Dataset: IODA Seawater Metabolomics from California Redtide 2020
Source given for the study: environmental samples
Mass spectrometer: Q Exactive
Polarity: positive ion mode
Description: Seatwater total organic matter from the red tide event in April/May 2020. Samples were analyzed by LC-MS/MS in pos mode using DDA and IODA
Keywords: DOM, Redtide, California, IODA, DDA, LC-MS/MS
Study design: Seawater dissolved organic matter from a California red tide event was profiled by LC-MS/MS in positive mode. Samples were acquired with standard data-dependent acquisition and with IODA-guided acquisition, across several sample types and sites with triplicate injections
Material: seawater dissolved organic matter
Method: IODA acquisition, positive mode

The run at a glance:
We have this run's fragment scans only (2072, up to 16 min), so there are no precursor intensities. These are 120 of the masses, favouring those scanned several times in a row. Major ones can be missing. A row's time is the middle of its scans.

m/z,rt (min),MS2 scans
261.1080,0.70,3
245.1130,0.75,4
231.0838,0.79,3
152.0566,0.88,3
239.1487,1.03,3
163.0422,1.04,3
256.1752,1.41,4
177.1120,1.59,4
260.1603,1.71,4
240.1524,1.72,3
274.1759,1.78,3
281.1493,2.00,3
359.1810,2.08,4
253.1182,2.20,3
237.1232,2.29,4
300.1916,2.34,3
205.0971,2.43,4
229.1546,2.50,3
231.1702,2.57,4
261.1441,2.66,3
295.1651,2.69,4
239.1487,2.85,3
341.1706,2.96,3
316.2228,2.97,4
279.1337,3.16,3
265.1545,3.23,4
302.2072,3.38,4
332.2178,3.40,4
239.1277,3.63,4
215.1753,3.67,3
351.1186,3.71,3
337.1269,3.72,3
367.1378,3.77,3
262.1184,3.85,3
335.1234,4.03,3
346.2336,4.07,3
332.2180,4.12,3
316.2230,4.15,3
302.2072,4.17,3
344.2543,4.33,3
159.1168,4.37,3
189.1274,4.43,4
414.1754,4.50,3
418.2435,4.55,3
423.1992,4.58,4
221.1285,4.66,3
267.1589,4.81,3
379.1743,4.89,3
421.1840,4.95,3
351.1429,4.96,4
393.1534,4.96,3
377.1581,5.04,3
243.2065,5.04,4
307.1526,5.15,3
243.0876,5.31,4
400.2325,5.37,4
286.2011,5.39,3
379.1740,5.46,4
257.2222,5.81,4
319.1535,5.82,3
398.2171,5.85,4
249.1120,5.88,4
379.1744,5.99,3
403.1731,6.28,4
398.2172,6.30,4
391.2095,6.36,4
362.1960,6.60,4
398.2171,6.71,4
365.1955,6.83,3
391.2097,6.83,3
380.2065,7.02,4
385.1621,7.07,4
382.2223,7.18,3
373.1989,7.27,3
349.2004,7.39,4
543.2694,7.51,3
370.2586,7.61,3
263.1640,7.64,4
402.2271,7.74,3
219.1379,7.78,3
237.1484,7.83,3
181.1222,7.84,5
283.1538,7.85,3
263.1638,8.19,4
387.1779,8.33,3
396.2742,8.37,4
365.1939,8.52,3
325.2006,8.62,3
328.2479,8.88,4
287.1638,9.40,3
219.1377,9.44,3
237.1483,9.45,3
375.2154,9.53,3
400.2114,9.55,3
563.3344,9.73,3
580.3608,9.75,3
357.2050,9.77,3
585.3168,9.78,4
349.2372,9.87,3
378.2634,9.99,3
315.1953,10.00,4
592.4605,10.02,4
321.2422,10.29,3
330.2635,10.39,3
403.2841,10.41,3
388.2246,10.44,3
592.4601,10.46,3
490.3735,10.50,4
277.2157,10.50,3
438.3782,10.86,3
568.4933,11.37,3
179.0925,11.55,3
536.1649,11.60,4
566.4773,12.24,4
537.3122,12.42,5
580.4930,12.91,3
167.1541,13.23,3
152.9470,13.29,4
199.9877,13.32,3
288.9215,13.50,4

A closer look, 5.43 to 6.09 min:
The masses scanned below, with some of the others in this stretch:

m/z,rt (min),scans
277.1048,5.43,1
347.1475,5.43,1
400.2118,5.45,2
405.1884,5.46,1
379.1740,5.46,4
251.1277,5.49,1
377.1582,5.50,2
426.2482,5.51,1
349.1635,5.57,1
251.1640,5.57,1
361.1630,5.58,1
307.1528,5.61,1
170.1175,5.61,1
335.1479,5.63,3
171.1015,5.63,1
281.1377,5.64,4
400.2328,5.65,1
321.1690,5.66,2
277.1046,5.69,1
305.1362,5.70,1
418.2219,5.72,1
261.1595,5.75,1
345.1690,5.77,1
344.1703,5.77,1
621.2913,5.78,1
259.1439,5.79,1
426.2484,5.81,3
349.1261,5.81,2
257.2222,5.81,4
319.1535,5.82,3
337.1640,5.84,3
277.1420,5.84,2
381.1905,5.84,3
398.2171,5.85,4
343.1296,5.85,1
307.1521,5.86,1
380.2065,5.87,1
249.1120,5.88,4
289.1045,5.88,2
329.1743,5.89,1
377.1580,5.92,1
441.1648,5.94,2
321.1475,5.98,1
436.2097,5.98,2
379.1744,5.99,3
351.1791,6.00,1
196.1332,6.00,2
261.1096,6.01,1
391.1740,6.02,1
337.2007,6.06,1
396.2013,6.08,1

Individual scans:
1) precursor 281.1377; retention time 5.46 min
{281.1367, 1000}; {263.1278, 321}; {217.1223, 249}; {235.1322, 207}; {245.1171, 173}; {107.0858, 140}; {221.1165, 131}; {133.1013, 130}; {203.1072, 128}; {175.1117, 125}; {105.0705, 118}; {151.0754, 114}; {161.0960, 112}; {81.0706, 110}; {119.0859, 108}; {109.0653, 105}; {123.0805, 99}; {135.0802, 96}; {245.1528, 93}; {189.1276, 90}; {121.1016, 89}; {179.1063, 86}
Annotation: Neutral losses: H2O to 263.1278, 2 H2O to 245.1171, CH2O2 to 235.1322, CH2O2 + H2O to 217.1223. Fragments with one fitting formula: 119.0859 C9H11+, 109.0653 C7H9O+, 107.0858 C8H11+, 105.0705 C8H9+, 81.0706 C6H9+. No formula scored well. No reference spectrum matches.

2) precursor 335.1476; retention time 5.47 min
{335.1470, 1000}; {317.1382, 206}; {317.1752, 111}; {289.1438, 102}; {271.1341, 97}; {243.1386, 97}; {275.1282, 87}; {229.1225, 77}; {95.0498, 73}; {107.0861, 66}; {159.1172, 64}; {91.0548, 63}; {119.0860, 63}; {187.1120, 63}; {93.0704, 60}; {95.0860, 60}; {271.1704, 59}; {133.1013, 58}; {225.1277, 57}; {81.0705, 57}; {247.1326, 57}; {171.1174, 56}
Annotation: Neutral losses: H2O to 317.1382, CH2O2 to 289.1438, C2H4O2 to 275.1282, C6H8O6 to 159.1172. Fragments with one fitting formula: 171.1174 C13H15+, 159.1172 C12H15+, 119.0860 C9H11+, 107.0861 C8H11+, 95.0860 C7H11+, 95.0498 C6H7O+, 93.0704 C7H9+, 91.0548 C7H7+, 81.0705 C6H9+. No formula scored well. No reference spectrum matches.

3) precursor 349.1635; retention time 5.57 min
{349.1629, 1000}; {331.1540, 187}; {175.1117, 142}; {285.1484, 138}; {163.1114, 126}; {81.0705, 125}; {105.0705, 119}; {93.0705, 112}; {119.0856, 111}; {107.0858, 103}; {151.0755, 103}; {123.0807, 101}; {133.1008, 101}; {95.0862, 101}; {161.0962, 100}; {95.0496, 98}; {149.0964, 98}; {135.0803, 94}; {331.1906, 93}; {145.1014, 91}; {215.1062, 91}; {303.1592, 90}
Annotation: C19H25O6+; most likely C19H24O6 as [M+H]+. No structure assigned.
Structure candidates for C19H24O6 [M+H]+, most likely first: Abybetaomicin H, CC1CC(C)C(=O)C2=C3OC4C(C)CC3(OC2=O)C(CCC1=O)C4O, p=0.19; Eremantholide A, CC1=CC2OC(=O)C3(C)C2C(CC2(C)OC1=CC2=O)OC3(O)C(C)C, p=0.07; Abyssomicin 3, CC1CCC(=O)C2=C3OC4(C)C(C)CC3(OC2=O)C(CCC1=O)C4O, p=0.06; C=C(C)C1CC2OC(=O)C34OC5OCCC51C23CC1OCC(C)C14O, p=0.04; not listed, p=0.64
Fragment ions: m/z 81.0705 C6H9+; m/z 93.0705 C7H9+; m/z 95.0496 C6H7O+; m/z 95.0862 C7H11+; m/z 105.0705 C8H9+; m/z 107.0858 C8H11+; m/z 119.0856 C9H11+; m/z 149.0964 C10H13O+; m/z 151.0755 C9H11O2+ (C10H14O4 lost); m/z 161.0962 C11H13O+ (C8H12O5 lost); m/z 163.1114 C11H15O+ (C8H10O5 lost); m/z 175.1117 C12H15O+ (C7H10O5 lost); m/z 215.1062 C14H15O2+ (C5H10O4 lost); m/z 285.1484 C18H21O3+ (CH2O2 + H2O lost); m/z 303.1592 C18H23O4+ (CH2O2 lost); m/z 331.1540 C19H23O5+ (H2O lost); m/z 349.1629 precursor

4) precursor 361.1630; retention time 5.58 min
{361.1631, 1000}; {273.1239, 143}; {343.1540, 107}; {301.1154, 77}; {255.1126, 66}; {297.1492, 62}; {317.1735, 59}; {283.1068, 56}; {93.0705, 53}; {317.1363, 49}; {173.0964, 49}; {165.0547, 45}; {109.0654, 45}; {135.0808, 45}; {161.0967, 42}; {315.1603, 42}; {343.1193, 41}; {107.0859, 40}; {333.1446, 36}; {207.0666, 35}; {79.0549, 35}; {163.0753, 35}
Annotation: C20H25O6+; most likely C20H24O6 as [M+H]+. No structure assigned. A better scan would help confirm this.
Structure candidates for C20H24O6 [M+H]+, most likely first: Triptolide, CC(C)C12OC1C1OC13C1(C)CCC4=C(COC4=O)C1CC1OC13C2O, p=0.23; not listed, p=0.77
Fragment ions: m/z 79.0549 C6H7+; m/z 93.0705 C7H9+; m/z 107.0859 C8H11+; m/z 109.0654 C7H9O+; m/z 161.0967 C11H13O+; m/z 163.0753 C10H11O2+ (C10H14O4 lost); m/z 165.0547 C9H9O3+ (C11H16O3 lost); m/z 173.0964 C12H13O+ (C8H12O5 lost); m/z 297.1492 C19H21O3+ (CH2O2 + H2O lost); m/z 315.1603 C19H23O4+ (CH2O2 lost); m/z 343.1540 C20H23O5+ (H2O lost); m/z 361.1631 precursor

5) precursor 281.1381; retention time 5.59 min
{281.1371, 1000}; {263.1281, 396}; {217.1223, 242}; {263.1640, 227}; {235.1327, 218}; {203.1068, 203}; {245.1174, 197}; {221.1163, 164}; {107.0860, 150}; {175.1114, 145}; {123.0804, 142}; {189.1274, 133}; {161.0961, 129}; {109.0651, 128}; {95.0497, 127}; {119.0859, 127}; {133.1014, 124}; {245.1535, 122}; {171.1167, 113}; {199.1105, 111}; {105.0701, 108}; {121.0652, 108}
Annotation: C15H21O5+; most likely C15H20O5 as [M+H]+. No structure assigned.
Fragment ions: m/z 95.0497 C6H7O+ (C9H14O4 lost); m/z 105.0701 C8H9+ (C7H12O5 lost); m/z 107.0860 C8H11+ (C7H10O5 lost); m/z 109.0651 C7H9O+ (C8H12O4 lost); m/z 119.0859 C9H11+ (C6H10O5 lost); m/z 121.0652 C8H9O+ (C7H12O4 lost); m/z 161.0961 C11H13O+ (C4H8O4 lost); m/z 171.1167 C13H15+ (C2H6O5 lost); m/z 175.1114 C12H15O+ (C3H6O4 lost); m/z 189.1274 C13H17O+ (C2H4O4 lost); m/z 203.1068 C13H15O2+ (C2H6O3 lost); m/z 217.1223 C14H17O2+ (CH2O2 + H2O lost); m/z 235.1327 C14H19O3+ (CH2O2 lost); m/z 245.1174 C15H17O3+ (2 H2O lost); m/z 263.1281 C15H19O4+ (H2O lost); m/z 281.1371 precursor

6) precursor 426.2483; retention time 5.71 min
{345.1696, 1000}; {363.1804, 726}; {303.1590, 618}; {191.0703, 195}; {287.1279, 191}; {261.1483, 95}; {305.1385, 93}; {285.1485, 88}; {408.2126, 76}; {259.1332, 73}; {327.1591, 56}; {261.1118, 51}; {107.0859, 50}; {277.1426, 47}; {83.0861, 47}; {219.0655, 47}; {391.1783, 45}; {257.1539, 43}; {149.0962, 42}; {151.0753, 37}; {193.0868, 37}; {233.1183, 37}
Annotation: C22H36NO7+; most likely C22H32O7 as [M+NH4]+. No structure assigned. A better scan would help confirm this.
Fragment ions: m/z 83.0861 C6H11+; m/z 107.0859 C8H11+; m/z 149.0962 C10H13O+; m/z 191.0703 C11H11O3+; m/z 219.0655 C12H11O4+; m/z 261.1483 C16H21O3+ (C6H15NO4 lost); m/z 327.1591 C20H23O4+; m/z 345.1696 C20H25O5+; m/z 363.1804 C20H27O6+

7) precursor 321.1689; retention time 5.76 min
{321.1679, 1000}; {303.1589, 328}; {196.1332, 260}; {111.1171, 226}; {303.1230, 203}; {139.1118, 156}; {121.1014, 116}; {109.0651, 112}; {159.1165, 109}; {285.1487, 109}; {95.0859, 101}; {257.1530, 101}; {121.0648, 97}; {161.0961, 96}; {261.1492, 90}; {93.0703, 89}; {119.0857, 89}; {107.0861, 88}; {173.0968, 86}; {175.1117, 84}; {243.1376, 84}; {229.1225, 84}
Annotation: Neutral losses: H2O to 303.1589, 2 H2O to 285.1487, CH2O2 + H2O to 257.1530, C6H10O5 to 159.1165. Fragments with one fitting formula: 159.1165 C12H15+, 139.1118 C9H15O+, 121.0648 C8H9O+, 119.0857 C9H11+, 111.1171 C8H15+, 109.0651 C7H9O+, 107.0861 C8H11+, 95.0859 C7H11+, 93.0703 C7H9+. No formula scored well. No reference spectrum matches.

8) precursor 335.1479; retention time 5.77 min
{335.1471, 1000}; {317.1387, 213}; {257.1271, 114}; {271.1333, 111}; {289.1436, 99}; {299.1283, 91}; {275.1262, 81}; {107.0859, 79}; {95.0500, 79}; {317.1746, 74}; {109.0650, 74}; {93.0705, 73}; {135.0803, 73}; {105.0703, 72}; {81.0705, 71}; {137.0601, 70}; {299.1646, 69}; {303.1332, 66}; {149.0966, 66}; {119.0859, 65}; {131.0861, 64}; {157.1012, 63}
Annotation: Neutral losses: H2O to 317.1387, 2 H2O to 299.1283, CH2O2 to 289.1436, CH2O2 + H2O to 271.1333. Fragments with one fitting formula: 157.1012 C12H13+, 149.0966 C10H13O+, 137.0601 C8H9O2+, 119.0859 C9H11+, 109.0650 C7H9O+, 107.0859 C8H11+, 105.0703 C8H9+, 93.0705 C7H9+, 81.0705 C6H9+. No formula scored well. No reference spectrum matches.

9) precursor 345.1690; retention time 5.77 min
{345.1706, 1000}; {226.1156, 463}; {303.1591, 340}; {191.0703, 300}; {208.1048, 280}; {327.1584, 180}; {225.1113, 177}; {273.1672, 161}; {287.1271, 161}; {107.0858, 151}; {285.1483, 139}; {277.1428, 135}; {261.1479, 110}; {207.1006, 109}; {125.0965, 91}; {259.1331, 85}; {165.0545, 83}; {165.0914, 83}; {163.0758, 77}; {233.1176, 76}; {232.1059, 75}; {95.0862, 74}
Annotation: Composition C20H25O5+; not identified further.
Fragment ions: m/z 95.0862 C7H11+; m/z 107.0858 C8H11+; m/z 125.0965 C8H13O+; m/z 163.0758 C10H11O2+ (C10H14O3 lost); m/z 165.0545 C9H9O3+ (C11H16O2 lost); m/z 165.0914 C10H13O2+ (C10H12O3 lost); m/z 191.0703 C11H11O3+ (C9H14O2 lost); m/z 233.1176 C14H17O3+ (C6H8O2 lost); m/z 259.1331 C16H19O3+ (C4H6O2 lost); m/z 261.1479 C16H21O3+ (C4H4O2 lost); m/z 277.1428 C16H21O4+ (C4H4O lost); m/z 285.1483 C18H21O3+ (C2H4O2 lost); m/z 287.1271 C17H19O4+ (C3H6O lost); m/z 303.1591 C18H23O4+ (C2H2O lost); m/z 327.1584 C20H23O4+ (H2O lost); m/z 345.1706 precursor

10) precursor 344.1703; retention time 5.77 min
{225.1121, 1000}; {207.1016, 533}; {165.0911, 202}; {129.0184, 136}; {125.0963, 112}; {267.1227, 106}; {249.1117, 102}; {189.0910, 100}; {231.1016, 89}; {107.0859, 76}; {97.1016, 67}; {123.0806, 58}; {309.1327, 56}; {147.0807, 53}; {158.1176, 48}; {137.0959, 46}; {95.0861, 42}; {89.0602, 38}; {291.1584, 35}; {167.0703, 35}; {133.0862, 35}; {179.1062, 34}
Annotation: C16H26NO7+; most likely C16H22O7 as [M+NH4]+. No structure assigned.
Fragment ions: m/z 95.0861 C7H11+; m/z 97.1016 C7H13+; m/z 107.0859 C8H11+; m/z 125.0963 C8H13O+; m/z 129.0184 C5H5O4+; m/z 137.0959 C9H13O+; m/z 147.0807 C10H11O+ (C6H15NO6 lost); m/z 158.1176 C8H16NO2+ (C8H10O5 lost); m/z 165.0911 C10H13O2+ (C6H13NO5 lost); m/z 189.0910 C12H13O2+; m/z 207.1016 C12H15O3+ (C4H11NO4 lost); m/z 225.1121 C12H17O4+ (C4H9NO3 lost); m/z 231.1016 C14H15O3+; m/z 249.1117 C14H17O4+; m/z 267.1227 C14H19O5+ (C2H7NO2 lost); m/z 309.1327 C16H21O6+ (H2O + NH3 lost)

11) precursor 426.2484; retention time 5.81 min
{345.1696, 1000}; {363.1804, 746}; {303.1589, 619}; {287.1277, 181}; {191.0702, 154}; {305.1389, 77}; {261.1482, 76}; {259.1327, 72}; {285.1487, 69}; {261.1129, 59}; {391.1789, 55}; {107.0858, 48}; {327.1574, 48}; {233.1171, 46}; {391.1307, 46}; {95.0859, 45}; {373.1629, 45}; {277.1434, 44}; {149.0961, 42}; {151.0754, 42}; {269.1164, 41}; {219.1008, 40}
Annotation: C22H36NO7+; most likely C22H32O7 as [M+NH4]+. No structure assigned. A better scan would help confirm this.
Fragment ions: m/z 95.0859 C7H11+; m/z 107.0858 C8H11+; m/z 149.0961 C10H13O+; m/z 151.0754 C9H11O2+; m/z 191.0702 C11H11O3+; m/z 233.1171 C14H17O3+ (C8H19NO4 lost); m/z 261.1482 C16H21O3+ (C6H15NO4 lost); m/z 277.1434 C16H21O4+ (C6H15NO3 lost); m/z 345.1696 C20H25O5+; m/z 363.1804 C20H27O6+

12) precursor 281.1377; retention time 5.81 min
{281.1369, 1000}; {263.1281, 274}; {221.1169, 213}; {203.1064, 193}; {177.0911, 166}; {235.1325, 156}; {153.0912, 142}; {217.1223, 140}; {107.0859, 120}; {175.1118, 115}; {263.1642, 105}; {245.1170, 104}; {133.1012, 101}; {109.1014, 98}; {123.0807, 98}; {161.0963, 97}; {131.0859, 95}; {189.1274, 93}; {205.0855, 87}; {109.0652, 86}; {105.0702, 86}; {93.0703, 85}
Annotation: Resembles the [M+H-2H2O]+ spectrum of Dihydroartemisinin (CC1CCC2C(C)C(O)OC3OC4(C)CCC1C32OO4, m/z 249.1485); the precursor differs by +O2. (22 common, 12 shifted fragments) That gives C15H21O5+. The formula is firmer than the structure.
Fragment ions: m/z 93.0703 C7H9+ (C8H12O5 lost); m/z 105.0702 C8H9+ (C7H12O5 lost); m/z 107.0859 C8H11+ (C7H10O5 lost); m/z 109.0652 C7H9O+ (C8H12O4 lost); m/z 153.0912 C9H13O2+ (C6H8O3 lost); m/z 161.0963 C11H13O+ (C4H8O4 lost); m/z 175.1118 C12H15O+ (C3H6O4 lost); m/z 177.0911 C11H13O2+ (C4H8O3 lost); m/z 189.1274 C13H17O+ (C2H4O4 lost); m/z 203.1064 C13H15O2+ (C2H6O3 lost); m/z 205.0855 C12H13O3+ (C3H8O2 lost); m/z 217.1223 C14H17O2+ (CH2O2 + H2O lost); m/z 221.1169 C13H17O3+ (C2H4O2 lost); m/z 235.1325 C14H19O3+ (CH2O2 lost); m/z 245.1170 C15H17O3+ (2 H2O lost); m/z 263.1281 C15H19O4+ (H2O lost); m/z 281.1369 precursor

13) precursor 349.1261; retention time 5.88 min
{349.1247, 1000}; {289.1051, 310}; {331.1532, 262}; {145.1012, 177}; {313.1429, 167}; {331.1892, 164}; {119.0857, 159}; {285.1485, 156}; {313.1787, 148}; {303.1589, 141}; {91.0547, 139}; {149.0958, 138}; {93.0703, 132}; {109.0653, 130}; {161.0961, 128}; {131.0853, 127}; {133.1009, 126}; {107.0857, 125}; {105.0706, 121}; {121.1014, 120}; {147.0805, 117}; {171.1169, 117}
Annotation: Elutes with scan 10, and together they fit one molecule, C16H22O7, as [M+NH4]+ there and [M+Na]+ here. The ion is then C16H22NaO7+.
Structure candidates for C16H22O7 [M+Na]+, most likely first: (3,5-diacetyloxy-7-hydroxy-1-adamantyl) acetate, CC(=O)OC12CC3(O)CC(OC(C)=O)(C1)CC(OC(C)=O)(C3)C2, p=0.05; CC=CC1OC2CC(C)OC(=O)C2C(OC(C)=O)C1OC(C)=O, p=0.03; CC(=O)OCC1OC2C(OC(C)=O)OC3CC14CCCCC24O3, p=0.03; not listed, p=0.89
Fragment ions: m/z 91.0547 C7H7+; m/z 93.0703 C7H9+; m/z 105.0706 C8H9+; m/z 107.0857 C8H11+; m/z 109.0653 C7H9O+; m/z 119.0857 C9H11+; m/z 147.0805 C10H11O+; m/z 149.0958 C10H13O+; m/z 161.0961 C11H13O+ (C5H9NaO6 lost); m/z 171.1169 C13H15+ (C3H7NaO7 lost); m/z 289.1051 C14H18NaO5+ (C2H4O2 lost); m/z 349.1247 precursor

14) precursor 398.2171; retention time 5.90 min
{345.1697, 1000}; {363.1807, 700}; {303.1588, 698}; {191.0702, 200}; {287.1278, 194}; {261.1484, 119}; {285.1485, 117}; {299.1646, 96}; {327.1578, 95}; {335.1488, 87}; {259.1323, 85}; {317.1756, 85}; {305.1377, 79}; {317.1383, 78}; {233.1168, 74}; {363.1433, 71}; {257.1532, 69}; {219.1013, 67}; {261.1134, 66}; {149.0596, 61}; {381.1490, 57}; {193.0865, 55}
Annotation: C20H32NO7+; most likely C20H28O7 as [M+NH4]+. No structure assigned.
Fragment ions: m/z 149.0596 C9H9O2+; m/z 191.0702 C11H11O3+; m/z 193.0865 C11H13O3+; m/z 219.1013 C13H15O3+ (C7H17NO4 lost); m/z 233.1168 C14H17O3+ (C6H15NO4 lost); m/z 257.1532 C17H21O2+; m/z 261.1484 C16H21O3+ (C4H11NO4 lost); m/z 285.1485 C18H21O3+; m/z 287.1278 C17H19O4+; m/z 299.1646 C19H23O3+; m/z 303.1588 C18H23O4+; m/z 305.1377 C17H21O5+; m/z 317.1383 C18H21O5+; m/z 317.1756 C19H25O4+; m/z 335.1488 C18H23O6+; m/z 345.1697 C20H25O5+ (2 H2O + NH3 lost); m/z 363.1807 C20H27O6+ (H2O + NH3 lost)

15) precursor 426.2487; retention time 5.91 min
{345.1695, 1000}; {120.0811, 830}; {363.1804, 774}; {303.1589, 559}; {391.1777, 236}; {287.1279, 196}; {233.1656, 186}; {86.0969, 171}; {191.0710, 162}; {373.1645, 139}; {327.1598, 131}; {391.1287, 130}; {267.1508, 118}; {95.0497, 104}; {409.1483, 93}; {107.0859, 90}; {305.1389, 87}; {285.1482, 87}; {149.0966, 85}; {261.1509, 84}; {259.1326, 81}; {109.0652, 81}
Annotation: Tentative composition C22H36NO7+. A better scan would help confirm this.
Fragment ions: m/z 95.0497 C6H7O+; m/z 107.0859 C8H11+; m/z 109.0652 C7H9O+; m/z 149.0966 C10H13O+; m/z 191.0710 C11H11O3+; m/z 327.1598 C20H23O4+; m/z 345.1695 C20H25O5+; m/z 363.1804 C20H27O6+

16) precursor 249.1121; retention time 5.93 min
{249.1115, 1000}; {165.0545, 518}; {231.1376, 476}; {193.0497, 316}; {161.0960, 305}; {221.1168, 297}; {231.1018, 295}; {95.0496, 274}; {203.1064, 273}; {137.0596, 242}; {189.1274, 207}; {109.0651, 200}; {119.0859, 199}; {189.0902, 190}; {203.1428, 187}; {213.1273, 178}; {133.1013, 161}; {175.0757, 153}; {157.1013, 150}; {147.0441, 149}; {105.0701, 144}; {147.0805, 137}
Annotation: Composition C14H17O4+; not identified further.
Fragment ions: m/z 95.0496 C6H7O+ (C8H10O3 lost); m/z 105.0701 C8H9+ (C6H8O4 lost); m/z 109.0651 C7H9O+ (C7H8O3 lost); m/z 119.0859 C9H11+ (C5H6O4 lost); m/z 137.0596 C8H9O2+ (C6H8O2 lost); m/z 147.0441 C9H7O2+ (C5H10O2 lost); m/z 147.0805 C10H11O+ (C4H6O3 lost); m/z 157.1013 C12H13+ (C2H4O4 lost); m/z 161.0960 C11H13O+ (C3H4O3 lost); m/z 165.0545 C9H9O3+ (C5H8O lost); m/z 175.0757 C11H11O2+ (C3H6O2 lost); m/z 193.0497 C10H9O4+ (C4H8 lost); m/z 203.1064 C13H15O2+ (CH2O2 lost); m/z 221.1168 C13H17O3+ (CO lost); m/z 231.1018 C14H15O3+ (H2O lost); m/z 249.1115 precursor

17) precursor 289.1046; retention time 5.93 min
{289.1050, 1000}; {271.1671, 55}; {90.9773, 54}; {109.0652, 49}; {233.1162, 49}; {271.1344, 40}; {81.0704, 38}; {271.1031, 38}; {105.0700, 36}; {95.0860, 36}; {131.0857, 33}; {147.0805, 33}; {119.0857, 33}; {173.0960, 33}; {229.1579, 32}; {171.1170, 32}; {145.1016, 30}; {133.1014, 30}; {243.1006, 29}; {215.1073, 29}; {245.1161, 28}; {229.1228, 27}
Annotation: C14H18NaO5+; most likely C14H18O5 as [M+Na]+. No structure assigned.
Fragment ions: m/z 81.0704 C6H9+; m/z 95.0860 C7H11+ (C7H7NaO5 lost); m/z 105.0700 C8H9+ (C6H9NaO5 lost); m/z 109.0652 C7H9O+ (C7H9NaO4 lost); m/z 119.0857 C9H11+ (C5H7NaO5 lost); m/z 147.0805 C10H11O+ (C4H7NaO4 lost); m/z 171.1170 C13H15+ (CH3NaO5 lost); m/z 173.0960 C12H13O+ (C2H5NaO4 lost); m/z 215.1073 C14H15O2+; m/z 289.1050 precursor

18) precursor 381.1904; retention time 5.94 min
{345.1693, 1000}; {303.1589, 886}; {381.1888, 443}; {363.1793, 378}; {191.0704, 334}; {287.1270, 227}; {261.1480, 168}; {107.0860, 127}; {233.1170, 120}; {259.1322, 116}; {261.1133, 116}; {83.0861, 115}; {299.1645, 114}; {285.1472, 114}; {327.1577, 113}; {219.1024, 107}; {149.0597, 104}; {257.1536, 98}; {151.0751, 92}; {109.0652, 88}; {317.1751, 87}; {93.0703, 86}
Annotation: C20H29O7+; most likely C20H28O7 as [M+H]+. No structure assigned.
Fragment ions: m/z 83.0861 C6H11+; m/z 93.0703 C7H9+; m/z 107.0860 C8H11+; m/z 109.0652 C7H9O+; m/z 149.0597 C9H9O2+; m/z 151.0751 C9H11O2+; m/z 191.0704 C11H11O3+ (C9H18O4 lost); m/z 219.1024 C13H15O3+ (C7H14O4 lost); m/z 233.1170 C14H17O3+ (C6H12O4 lost); m/z 257.1536 C17H21O2+ (C3H8O5 lost); m/z 259.1322 C16H19O3+ (C4H10O4 lost); m/z 261.1133 C15H17O4+ (C5H12O3 lost); m/z 261.1480 C16H21O3+ (C4H8O4 lost); m/z 299.1645 C19H23O3+; m/z 303.1589 C18H23O4+ (C2H6O3 lost); m/z 317.1751 C19H25O4+ (CH2O2 + H2O lost); m/z 345.1693 C20H25O5+ (2 H2O lost); m/z 363.1793 C20H27O6+ (H2O lost); m/z 381.1888 precursor

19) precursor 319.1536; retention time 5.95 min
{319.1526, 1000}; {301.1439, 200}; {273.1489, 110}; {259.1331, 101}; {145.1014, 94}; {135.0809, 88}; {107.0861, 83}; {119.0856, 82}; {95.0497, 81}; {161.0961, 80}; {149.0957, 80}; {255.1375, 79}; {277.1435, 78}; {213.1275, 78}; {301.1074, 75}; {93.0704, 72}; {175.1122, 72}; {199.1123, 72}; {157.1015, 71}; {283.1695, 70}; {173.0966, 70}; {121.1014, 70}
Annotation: Composition C18H23O5+; not identified further.
Fragment ions: m/z 93.0704 C7H9+; m/z 95.0497 C6H7O+; m/z 107.0861 C8H11+; m/z 119.0856 C9H11+; m/z 149.0957 C10H13O+ (C8H10O4 lost); m/z 157.1015 C12H13+ (C6H10O5 lost); m/z 161.0961 C11H13O+ (C7H10O4 lost); m/z 173.0966 C12H13O+ (C6H10O4 lost); m/z 175.1122 C12H15O+ (C6H8O4 lost); m/z 199.1123 C14H15O+ (C4H8O4 lost); m/z 213.1275 C15H17O+ (C3H6O4 lost); m/z 255.1375 C17H19O2+ (CH2O2 + H2O lost); m/z 259.1331 C16H19O3+ (C2H4O2 lost); m/z 273.1489 C17H21O3+ (CH2O2 lost); m/z 277.1435 C16H21O4+ (C2H2O lost); m/z 301.1439 C18H21O4+ (H2O lost); m/z 319.1526 precursor

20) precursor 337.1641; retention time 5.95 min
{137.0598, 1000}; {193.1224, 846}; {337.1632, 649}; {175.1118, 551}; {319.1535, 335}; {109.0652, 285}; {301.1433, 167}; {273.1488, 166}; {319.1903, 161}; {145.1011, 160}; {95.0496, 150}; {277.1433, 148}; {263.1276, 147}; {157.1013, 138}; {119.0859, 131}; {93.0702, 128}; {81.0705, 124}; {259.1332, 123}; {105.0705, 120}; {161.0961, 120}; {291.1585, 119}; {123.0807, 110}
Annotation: C18H25O6+; most likely C18H24O6 as [M+H]+. No structure assigned.
Fragment ions: m/z 81.0705 C6H9+; m/z 93.0702 C7H9+; m/z 95.0496 C6H7O+; m/z 105.0705 C8H9+; m/z 109.0652 C7H9O+; m/z 119.0859 C9H11+; m/z 137.0598 C8H9O2+; m/z 157.1013 C12H13+ (C6H12O6 lost); m/z 161.0961 C11H13O+ (C7H12O5 lost); m/z 175.1118 C12H15O+ (C6H10O5 lost); m/z 193.1224 C12H17O2+ (C6H8O4 lost); m/z 259.1332 C16H19O3+ (C2H6O3 lost); m/z 263.1276 C15H19O4+ (C3H6O2 lost); m/z 273.1488 C17H21O3+ (CH2O2 + H2O lost); m/z 277.1433 C16H21O4+ (C2H4O2 lost); m/z 291.1585 C17H23O4+ (CH2O2 lost); m/z 301.1433 C18H21O4+ (2 H2O lost); m/z 319.1535 C18H23O5+ (H2O lost); m/z 337.1632 precursor

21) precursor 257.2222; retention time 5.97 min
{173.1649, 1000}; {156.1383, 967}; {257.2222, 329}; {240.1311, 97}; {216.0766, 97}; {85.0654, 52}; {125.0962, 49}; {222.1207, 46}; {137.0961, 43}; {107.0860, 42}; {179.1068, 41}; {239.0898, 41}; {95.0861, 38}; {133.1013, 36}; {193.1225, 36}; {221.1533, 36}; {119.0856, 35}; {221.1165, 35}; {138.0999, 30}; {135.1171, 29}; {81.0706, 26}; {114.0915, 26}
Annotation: C14H29N2O2+; most likely C14H28N2O2 as [M+H]+. No structure assigned.
Structure candidates for C14H28N2O2 [M+H]+, most likely first: 3-methyl-N-[4-(3-methylbutanoylamino)butyl]butanamide, CC(C)CC(=O)NCCCCNC(=O)CC(C)C, p=0.10; not listed, p=0.90
Fragment ions: m/z 85.0654 C5H9O+ (C9H20N2O lost); m/z 107.0860 C8H11+; m/z 125.0962 C8H13O+ (C6H16N2O lost); m/z 137.0961 C9H13O+; m/z 156.1383 C9H18NO+ (C5H11NO lost); m/z 173.1649 C9H21N2O+ (C5H8O lost); m/z 257.2222 precursor

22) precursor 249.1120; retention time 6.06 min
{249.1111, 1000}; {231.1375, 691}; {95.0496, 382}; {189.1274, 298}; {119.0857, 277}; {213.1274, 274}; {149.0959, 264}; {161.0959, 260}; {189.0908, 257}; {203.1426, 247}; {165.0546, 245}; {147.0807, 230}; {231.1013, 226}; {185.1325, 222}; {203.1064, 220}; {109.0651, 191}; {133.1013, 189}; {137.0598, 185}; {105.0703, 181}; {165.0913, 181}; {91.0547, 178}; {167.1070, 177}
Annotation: Composition C14H17O4+; not identified further.
Fragment ions: m/z 91.0547 C7H7+ (C7H10O4 lost); m/z 95.0496 C6H7O+ (C8H10O3 lost); m/z 105.0703 C8H9+ (C6H8O4 lost); m/z 109.0651 C7H9O+ (C7H8O3 lost); m/z 119.0857 C9H11+ (C5H6O4 lost); m/z 137.0598 C8H9O2+ (C6H8O2 lost); m/z 147.0807 C10H11O+ (C4H6O3 lost); m/z 149.0959 C10H13O+ (C4H4O3 lost); m/z 161.0959 C11H13O+ (C3H4O3 lost); m/z 165.0546 C9H9O3+ (C5H8O lost); m/z 165.0913 C10H13O2+ (C4H4O2 lost); m/z 167.1070 C10H15O2+ (C4H2O2 lost); m/z 189.0908 C12H13O2+ (C2H4O2 lost); m/z 203.1064 C13H15O2+ (CH2O2 lost); m/z 231.1013 C14H15O3+ (H2O lost); m/z 249.1111 precursor

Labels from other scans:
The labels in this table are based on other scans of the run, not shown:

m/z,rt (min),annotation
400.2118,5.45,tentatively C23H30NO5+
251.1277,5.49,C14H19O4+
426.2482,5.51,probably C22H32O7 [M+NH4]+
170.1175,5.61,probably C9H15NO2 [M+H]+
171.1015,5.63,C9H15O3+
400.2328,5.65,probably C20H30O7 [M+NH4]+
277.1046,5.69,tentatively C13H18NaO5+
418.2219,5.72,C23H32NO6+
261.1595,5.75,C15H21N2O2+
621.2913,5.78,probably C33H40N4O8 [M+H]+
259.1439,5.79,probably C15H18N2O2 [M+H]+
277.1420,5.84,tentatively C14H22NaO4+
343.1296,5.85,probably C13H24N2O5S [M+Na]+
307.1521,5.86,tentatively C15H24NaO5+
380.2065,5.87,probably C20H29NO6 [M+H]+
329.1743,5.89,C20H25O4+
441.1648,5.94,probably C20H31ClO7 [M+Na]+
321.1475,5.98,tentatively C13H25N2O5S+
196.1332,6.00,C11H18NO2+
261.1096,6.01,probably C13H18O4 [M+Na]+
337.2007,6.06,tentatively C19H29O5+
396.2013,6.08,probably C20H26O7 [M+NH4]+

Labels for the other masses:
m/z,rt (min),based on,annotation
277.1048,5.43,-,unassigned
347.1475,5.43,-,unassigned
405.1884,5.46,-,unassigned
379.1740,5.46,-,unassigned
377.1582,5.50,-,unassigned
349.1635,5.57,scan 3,probably C19H24O6 [M+H]+
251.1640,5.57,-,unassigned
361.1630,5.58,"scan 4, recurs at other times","probably C20H24O6 [M+H]+ (perhaps background, or a peak's tail)"
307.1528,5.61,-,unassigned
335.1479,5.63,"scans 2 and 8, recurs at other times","unassigned (perhaps background, or a peak's tail)"
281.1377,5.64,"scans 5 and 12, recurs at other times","probably C15H20O5 [M+H]+ (perhaps background, or a peak's tail)"
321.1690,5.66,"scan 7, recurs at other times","unassigned (perhaps background, or a peak's tail)"
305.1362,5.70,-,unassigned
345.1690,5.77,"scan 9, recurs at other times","C20H25O5+ (perhaps background, or a peak's tail)"
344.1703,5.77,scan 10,probably C16H22O7 [M+NH4]+
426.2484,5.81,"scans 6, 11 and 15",probably C22H32O7 [M+NH4]+
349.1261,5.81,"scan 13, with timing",probably [M+Na]+ of the molecule that gives 344.1703 (C16H22O7)
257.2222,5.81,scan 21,probably C14H28N2O2 [M+H]+
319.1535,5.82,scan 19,C18H23O5+
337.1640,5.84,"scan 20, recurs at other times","probably C18H24O6 [M+H]+ (perhaps background, or a peak's tail)"
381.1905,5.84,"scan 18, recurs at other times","probably C20H28O7 [M+H]+ (perhaps background, or a peak's tail)"
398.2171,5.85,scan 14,probably C20H28O7 [M+NH4]+
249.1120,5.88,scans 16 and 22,C14H17O4+
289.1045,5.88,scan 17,probably C14H18O5 [M+Na]+
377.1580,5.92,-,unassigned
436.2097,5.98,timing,probably [M+NH4]+ of the molecule that gives 441.1648 (C20H31ClO7)
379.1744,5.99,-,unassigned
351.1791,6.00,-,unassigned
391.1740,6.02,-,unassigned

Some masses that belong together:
- At 5.77 min, 2 masses probably come from one molecule, C16H22O7: 344.1703 [M+NH4]+ and 349.1261 [M+Na]+.
- At 5.94 min, 2 masses probably come from one molecule, C20H31ClO7: 441.1648 [M+Na]+ and 436.2097 [M+NH4]+.